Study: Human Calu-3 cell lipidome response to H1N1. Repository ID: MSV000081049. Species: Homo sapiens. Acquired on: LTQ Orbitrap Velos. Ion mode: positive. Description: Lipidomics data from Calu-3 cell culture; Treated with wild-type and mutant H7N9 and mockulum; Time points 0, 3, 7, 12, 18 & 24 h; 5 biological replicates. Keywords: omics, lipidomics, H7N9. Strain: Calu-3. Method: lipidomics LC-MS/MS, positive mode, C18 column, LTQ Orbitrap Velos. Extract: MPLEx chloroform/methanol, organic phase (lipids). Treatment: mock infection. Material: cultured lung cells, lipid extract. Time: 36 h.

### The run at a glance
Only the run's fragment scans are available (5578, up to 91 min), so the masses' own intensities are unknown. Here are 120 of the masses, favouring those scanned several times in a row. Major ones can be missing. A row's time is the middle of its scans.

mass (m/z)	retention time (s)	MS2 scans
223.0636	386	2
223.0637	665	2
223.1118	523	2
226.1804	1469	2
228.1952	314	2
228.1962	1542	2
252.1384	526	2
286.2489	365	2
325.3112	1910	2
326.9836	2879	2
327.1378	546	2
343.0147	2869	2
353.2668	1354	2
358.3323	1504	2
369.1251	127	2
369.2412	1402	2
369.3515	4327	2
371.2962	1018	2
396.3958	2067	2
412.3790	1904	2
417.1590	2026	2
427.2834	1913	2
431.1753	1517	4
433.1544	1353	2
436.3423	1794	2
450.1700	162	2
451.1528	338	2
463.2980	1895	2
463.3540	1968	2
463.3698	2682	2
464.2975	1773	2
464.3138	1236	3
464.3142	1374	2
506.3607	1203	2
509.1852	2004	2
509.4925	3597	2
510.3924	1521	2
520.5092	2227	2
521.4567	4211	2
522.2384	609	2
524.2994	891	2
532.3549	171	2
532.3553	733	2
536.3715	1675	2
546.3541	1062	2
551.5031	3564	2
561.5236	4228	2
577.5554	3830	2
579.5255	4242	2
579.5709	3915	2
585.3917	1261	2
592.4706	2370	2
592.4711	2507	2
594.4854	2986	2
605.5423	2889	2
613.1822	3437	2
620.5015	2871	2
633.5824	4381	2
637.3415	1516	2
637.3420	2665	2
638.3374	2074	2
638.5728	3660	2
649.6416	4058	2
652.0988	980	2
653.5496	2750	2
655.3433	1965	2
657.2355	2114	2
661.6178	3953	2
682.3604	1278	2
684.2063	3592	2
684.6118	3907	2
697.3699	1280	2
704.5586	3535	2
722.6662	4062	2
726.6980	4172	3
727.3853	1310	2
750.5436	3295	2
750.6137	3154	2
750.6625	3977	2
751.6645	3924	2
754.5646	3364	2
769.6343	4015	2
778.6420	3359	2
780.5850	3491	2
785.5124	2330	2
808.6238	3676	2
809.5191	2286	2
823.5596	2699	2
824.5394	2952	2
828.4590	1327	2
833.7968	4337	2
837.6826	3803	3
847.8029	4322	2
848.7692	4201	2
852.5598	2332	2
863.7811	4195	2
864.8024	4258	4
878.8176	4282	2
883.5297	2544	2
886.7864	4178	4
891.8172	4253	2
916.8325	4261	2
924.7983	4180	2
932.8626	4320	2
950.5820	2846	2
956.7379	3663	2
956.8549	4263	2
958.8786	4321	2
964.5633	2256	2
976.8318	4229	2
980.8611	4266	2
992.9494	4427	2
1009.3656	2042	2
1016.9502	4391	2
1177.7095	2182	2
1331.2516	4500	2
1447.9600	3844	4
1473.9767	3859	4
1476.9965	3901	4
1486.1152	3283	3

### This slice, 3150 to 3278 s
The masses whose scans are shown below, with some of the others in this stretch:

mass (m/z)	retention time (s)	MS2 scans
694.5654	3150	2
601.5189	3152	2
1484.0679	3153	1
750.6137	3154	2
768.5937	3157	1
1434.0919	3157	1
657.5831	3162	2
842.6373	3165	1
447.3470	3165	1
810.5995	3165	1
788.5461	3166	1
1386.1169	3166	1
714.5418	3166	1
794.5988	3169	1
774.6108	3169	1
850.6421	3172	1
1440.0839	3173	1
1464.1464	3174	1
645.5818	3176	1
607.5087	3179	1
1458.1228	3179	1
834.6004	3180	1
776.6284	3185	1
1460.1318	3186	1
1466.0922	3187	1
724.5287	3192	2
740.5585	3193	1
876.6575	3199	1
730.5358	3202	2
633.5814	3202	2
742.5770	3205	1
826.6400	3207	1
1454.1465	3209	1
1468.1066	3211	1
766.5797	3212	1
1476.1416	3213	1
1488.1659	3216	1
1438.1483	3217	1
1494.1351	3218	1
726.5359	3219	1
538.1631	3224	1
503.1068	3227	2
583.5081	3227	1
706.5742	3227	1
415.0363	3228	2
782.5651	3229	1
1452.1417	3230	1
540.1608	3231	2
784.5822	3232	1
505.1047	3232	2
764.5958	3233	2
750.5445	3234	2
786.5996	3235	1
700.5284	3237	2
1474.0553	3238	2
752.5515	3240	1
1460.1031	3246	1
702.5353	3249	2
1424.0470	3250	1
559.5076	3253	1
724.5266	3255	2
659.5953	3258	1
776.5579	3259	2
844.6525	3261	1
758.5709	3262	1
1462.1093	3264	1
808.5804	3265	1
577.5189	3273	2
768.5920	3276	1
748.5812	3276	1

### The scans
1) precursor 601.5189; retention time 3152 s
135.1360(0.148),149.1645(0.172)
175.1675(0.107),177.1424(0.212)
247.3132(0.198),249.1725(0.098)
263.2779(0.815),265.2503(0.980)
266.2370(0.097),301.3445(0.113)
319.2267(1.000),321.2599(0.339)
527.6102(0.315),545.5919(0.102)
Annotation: Best ion formula, uncertain: C39H69O4+.

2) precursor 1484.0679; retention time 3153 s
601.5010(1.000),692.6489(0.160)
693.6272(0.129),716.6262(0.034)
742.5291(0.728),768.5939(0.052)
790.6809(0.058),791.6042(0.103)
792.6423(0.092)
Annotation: Best ion formula, uncertain: C82H153N2O16P2+. This ion alone may not settle the call. Much of the strong signal is not assigned to this ion.

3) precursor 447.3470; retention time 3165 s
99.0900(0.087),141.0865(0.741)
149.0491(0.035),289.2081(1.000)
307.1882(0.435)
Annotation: Best ion formula, uncertain: C28H47O4+. Much of the strong signal is not assigned to this ion.

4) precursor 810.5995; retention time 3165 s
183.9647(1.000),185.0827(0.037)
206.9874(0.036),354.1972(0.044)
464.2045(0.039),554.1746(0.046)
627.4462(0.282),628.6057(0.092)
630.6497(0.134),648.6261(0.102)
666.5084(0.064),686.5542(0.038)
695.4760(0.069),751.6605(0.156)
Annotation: Probably PC 38:4, C46H85NO8P, as [M]+.
Fragment ions:
- 183.9647 C2H3NO7P+
- 628.6057 C42H78NO2+
- 648.6261 C42H82NO3+
- 666.5084 C35H73NO8P+

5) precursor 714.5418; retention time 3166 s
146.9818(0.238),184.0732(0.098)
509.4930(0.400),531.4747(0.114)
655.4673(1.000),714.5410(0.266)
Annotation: Probably PC O-30:0, C38H78NO7P, as [M+Na]+.
Fragment ions:
- 146.9818 C2H5NaO4P+
- 509.4930 C33H65O3+
- 531.4747 C33H64NaO3+
- 655.4673 C35H69NaO7P+
- 714.5410 C38H78NNaO7P+ (precursor)

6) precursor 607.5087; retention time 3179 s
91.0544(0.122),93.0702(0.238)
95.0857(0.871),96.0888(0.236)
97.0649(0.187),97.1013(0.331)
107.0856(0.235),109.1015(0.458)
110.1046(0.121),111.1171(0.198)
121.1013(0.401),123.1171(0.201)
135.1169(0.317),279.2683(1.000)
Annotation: Best ion formula, uncertain: C41H67O3+.
Fragment ions:
- 91.0544 C7H7+
- 93.0702 C7H9+
- 95.0857 C7H11+
- 97.0649 C6H9O+
- 97.1013 C7H13+
- 107.0856 C8H11+
- 109.1015 C8H13+
- 111.1171 C8H15+
- 121.1013 C9H13+
- 123.1171 C9H15+
- 135.1169 C10H15+
- 279.2683 C19H35O+

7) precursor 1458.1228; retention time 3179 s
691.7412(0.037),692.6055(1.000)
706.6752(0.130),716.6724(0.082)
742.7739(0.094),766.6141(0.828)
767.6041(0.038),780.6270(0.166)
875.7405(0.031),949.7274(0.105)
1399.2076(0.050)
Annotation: Best ion formula, uncertain: C80H160N2NaO14P2+. This ion alone may not settle the call. Much of the strong signal is not assigned to this ion.

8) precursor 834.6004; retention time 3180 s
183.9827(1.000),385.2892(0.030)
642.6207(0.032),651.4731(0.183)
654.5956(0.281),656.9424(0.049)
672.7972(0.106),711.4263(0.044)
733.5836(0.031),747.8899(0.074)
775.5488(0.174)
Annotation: Best ion formula, uncertain: C48H85NO8P+. A better scan would help confirm this.

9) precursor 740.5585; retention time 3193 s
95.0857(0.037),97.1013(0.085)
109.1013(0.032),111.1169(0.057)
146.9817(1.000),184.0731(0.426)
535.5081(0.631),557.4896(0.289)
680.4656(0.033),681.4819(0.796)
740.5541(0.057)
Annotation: A weak lead: PC O-32:1, C40H80NO7P, [M+Na]+.
Fragment ions:
- 97.1013 C7H13+
- 111.1169 C8H15+
- 146.9817 C2H5NaO4P+
- 557.4896 C35H66NaO3+
- 681.4819 C37H71NaO7P+
- 740.5541 C40H80NNaO7P+ (precursor)

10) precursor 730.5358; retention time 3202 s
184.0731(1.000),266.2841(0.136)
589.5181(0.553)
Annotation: The ion is C40H77NO8P+.
Fragment ions:
- 184.0731 C5H15NO4P+
- 266.2841 C18H36N+
- 589.5181 C38H69O4+

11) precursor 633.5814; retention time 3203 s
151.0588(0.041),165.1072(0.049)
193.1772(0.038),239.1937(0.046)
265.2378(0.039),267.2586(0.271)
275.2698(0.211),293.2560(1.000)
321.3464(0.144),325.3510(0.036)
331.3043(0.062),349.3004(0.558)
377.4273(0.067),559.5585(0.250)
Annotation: Best ion formula, uncertain: C41H77O4+. A better scan would help confirm this.

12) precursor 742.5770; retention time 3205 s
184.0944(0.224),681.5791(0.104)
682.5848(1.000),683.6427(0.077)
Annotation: Best ion formula, uncertain: C42H81NO7P+. A better scan would help confirm this.

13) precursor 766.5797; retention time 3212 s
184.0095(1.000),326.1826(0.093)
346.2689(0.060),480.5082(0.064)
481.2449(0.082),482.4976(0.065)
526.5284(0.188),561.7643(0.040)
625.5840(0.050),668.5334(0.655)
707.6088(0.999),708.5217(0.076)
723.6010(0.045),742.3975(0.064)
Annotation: Best ion formula, uncertain: C44H81NO7P+. A better scan would help confirm this.

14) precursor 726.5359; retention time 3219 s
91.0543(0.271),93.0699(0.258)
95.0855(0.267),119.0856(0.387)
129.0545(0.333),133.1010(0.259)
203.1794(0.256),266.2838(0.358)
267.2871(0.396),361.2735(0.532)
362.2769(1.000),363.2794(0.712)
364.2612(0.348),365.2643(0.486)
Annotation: Low-mass fragments fit 133.1010 C10H13+, 119.0856 C9H11+, 95.0855 C7H11+, 93.0699 C7H9+, 91.0543 C7H7+. Often a marker: 91.0543 (benzyl or tropylium); isomers are possible. No formula scored well. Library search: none.

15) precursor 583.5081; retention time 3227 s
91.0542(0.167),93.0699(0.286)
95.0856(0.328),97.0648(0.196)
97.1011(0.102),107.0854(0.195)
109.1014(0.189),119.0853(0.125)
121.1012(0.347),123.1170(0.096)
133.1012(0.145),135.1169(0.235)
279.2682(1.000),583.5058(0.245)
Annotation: Best ion formula, uncertain: C39H67O3+.
Fragment ions:
- 91.0542 C7H7+
- 93.0699 C7H9+
- 95.0856 C7H11+
- 97.0648 C6H9O+
- 97.1011 C7H13+
- 107.0854 C8H11+
- 109.1014 C8H13+
- 119.0853 C9H11+
- 121.1012 C9H13+
- 123.1170 C9H15+
- 133.1012 C10H13+
- 135.1169 C10H15+
- 279.2682 C19H35O+
- 583.5058 C39H67O3+ (precursor)

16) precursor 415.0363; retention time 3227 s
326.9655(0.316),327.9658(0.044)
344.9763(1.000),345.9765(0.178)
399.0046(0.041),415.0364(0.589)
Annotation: Likely inorganic or metal-containing ion.

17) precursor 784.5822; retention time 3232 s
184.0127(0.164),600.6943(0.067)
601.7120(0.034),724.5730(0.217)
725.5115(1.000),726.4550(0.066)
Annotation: Best ion formula, uncertain: C42H84NNaO8P+.
Fragment ions:
- 184.0127 C5H8NNaO3P+
- 725.5115 C39H75NaO8P+

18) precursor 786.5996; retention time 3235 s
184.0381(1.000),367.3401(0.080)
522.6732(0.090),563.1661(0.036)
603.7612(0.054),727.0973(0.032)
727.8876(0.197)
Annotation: Best ion formula, uncertain: C44H85NO8P+.

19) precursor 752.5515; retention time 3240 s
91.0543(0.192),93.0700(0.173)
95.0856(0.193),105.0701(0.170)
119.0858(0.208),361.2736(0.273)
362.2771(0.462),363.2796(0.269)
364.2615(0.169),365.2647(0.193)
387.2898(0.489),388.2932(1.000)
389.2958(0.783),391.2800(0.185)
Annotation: Low-mass fragments fit 119.0858 C9H11+, 105.0701 C8H9+, 95.0856 C7H11+, 93.0700 C7H9+, 91.0543 C7H7+. Often a marker: 91.0543 (benzyl or tropylium); isomers are possible. No formula scored well. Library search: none.

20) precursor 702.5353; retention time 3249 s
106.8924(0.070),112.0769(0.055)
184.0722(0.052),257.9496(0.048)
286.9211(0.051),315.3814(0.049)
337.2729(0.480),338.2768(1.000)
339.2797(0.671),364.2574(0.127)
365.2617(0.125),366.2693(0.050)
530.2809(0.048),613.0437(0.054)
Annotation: Best ion formula, uncertain: C39H75NO7P+. What was isolated is the M+2 isotope of that ion.

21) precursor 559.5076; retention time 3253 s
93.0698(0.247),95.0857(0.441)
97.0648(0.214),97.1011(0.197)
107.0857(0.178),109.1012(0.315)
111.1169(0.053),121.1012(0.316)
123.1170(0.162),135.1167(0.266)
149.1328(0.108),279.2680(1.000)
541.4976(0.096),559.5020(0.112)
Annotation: Ranked ion formulas (unconfirmed): C37H67O3+, score 0.86; C32H67N2O5+, score 0.10. Top candidate: [M+H]+ of C37H66O3. If C37H67O3+: fragment formulas: 541.4976 C37H65O2+, 279.2680 C19H35O+, 149.1328 C11H17+, 135.1167 C10H15+, 123.1170 C9H15+, 121.1012 C9H13+, 111.1169 C8H15+, 109.1012 C8H13+, 107.0857 C8H11+, 97.1011 C7H13+, 97.0648 C6H9O+, 95.0857 C7H11+, 93.0698 C7H9+. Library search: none.

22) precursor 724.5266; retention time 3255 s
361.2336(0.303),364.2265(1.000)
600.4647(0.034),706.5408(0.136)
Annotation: The ion is C41H75NO7P+. A better scan would help confirm this.

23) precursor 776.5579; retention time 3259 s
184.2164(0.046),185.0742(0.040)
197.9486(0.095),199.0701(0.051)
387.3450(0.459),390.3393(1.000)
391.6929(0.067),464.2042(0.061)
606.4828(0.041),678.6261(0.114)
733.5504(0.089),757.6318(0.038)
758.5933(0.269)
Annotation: The ion is C45H79NO7P+. A better scan would help confirm this.
Fragment ions:
- 733.5504 C44H78O6P+

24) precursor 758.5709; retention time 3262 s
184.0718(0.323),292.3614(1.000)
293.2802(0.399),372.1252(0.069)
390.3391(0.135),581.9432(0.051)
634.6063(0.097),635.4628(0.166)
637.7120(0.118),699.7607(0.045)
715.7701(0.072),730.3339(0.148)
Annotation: The ion is C42H81NO8P+.

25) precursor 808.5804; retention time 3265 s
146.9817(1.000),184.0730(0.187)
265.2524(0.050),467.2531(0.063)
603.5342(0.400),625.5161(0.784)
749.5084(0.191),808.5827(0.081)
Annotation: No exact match. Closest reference: PC 34:1 ([M+Na]+ 782.5670), shifted by +26.0157 (+C2H2). Formula C44H84NO8P, [M+Na]+. Probably C2H2 more (two carbons and a double bond); the site is not known. Treat the relationship as a lead only.
Fragment ions:
- 146.9817 C2H5NaO4P+
- 467.2531 C23H41NaO6P+
- 749.5084 C41H75NaO8P+
- 808.5827 C44H84NNaO8P+ (precursor)

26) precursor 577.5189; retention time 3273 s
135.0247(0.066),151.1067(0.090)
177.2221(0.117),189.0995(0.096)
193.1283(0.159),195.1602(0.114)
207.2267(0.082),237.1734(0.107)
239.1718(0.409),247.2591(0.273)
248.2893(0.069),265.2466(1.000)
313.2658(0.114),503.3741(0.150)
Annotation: The ion is C37H69O4+. A better scan would help confirm this.

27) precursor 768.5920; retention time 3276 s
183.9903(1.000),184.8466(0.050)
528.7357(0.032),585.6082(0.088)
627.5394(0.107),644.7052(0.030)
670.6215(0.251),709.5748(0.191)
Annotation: Best ion formula, uncertain: C44H83NO7P+.

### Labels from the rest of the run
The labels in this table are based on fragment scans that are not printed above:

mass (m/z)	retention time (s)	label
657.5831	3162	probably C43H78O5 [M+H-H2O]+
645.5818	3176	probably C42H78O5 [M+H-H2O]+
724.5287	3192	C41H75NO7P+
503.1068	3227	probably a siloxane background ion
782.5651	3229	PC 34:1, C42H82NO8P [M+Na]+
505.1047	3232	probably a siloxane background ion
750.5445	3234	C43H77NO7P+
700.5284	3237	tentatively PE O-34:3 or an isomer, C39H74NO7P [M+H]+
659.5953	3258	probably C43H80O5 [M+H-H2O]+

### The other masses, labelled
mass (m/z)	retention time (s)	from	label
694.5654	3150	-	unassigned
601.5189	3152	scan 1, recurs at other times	tentatively C39H69O4+ (perhaps background, or a peak's tail)
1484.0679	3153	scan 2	tentatively C82H153N2O16P2+ (the spectrum may be mixed)
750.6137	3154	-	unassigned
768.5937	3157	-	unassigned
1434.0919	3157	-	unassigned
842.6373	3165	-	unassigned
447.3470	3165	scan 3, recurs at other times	tentatively C28H47O4+ (the spectrum may be mixed) (perhaps background, or a peak's tail)
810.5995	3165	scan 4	likely PC 38:4, C46H85NO8P [M]+
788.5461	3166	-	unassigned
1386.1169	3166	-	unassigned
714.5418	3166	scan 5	likely PC O-30:0, C38H78NO7P [M+Na]+
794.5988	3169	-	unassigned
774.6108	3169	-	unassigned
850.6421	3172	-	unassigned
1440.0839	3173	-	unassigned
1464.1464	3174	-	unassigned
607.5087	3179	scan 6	tentatively C41H67O3+
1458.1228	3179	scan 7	tentatively C80H160N2NaO14P2+ (the spectrum may be mixed)
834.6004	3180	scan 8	tentatively C48H85NO8P+
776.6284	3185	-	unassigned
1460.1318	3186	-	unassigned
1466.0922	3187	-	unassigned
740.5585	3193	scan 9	tentatively PC O-32:1, C40H80NO7P [M+Na]+
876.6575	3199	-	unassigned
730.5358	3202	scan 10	C40H77NO8P+
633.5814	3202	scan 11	tentatively C41H77O4+
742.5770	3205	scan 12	tentatively C42H81NO7P+
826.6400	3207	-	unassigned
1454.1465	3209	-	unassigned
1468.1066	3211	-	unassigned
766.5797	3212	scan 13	tentatively C44H81NO7P+
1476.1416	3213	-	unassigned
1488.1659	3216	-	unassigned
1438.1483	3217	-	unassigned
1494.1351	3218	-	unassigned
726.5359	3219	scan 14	unassigned
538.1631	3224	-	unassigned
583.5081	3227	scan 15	tentatively C39H67O3+
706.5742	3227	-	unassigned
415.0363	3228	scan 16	probably an inorganic or metal-containing ion
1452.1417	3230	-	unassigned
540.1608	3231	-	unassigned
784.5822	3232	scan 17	tentatively C42H84NNaO8P+
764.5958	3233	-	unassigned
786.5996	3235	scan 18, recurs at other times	tentatively C44H85NO8P+ (perhaps background, or a peak's tail)
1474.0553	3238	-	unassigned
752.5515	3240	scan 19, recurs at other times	unassigned (perhaps background, or a peak's tail)
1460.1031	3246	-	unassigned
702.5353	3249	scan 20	perhaps an isotope peak of C39H75NO7P+
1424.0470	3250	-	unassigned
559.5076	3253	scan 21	unassigned
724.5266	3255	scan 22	probably C41H75NO7P+
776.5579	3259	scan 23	probably C45H79NO7P+
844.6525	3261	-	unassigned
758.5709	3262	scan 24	probably C42H81NO8P+
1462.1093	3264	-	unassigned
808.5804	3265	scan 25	probably C44H84NO8P [M+Na]+
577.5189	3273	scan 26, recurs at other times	probably C37H69O4+ (perhaps background, or a peak's tail)
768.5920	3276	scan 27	tentatively C44H83NO7P+
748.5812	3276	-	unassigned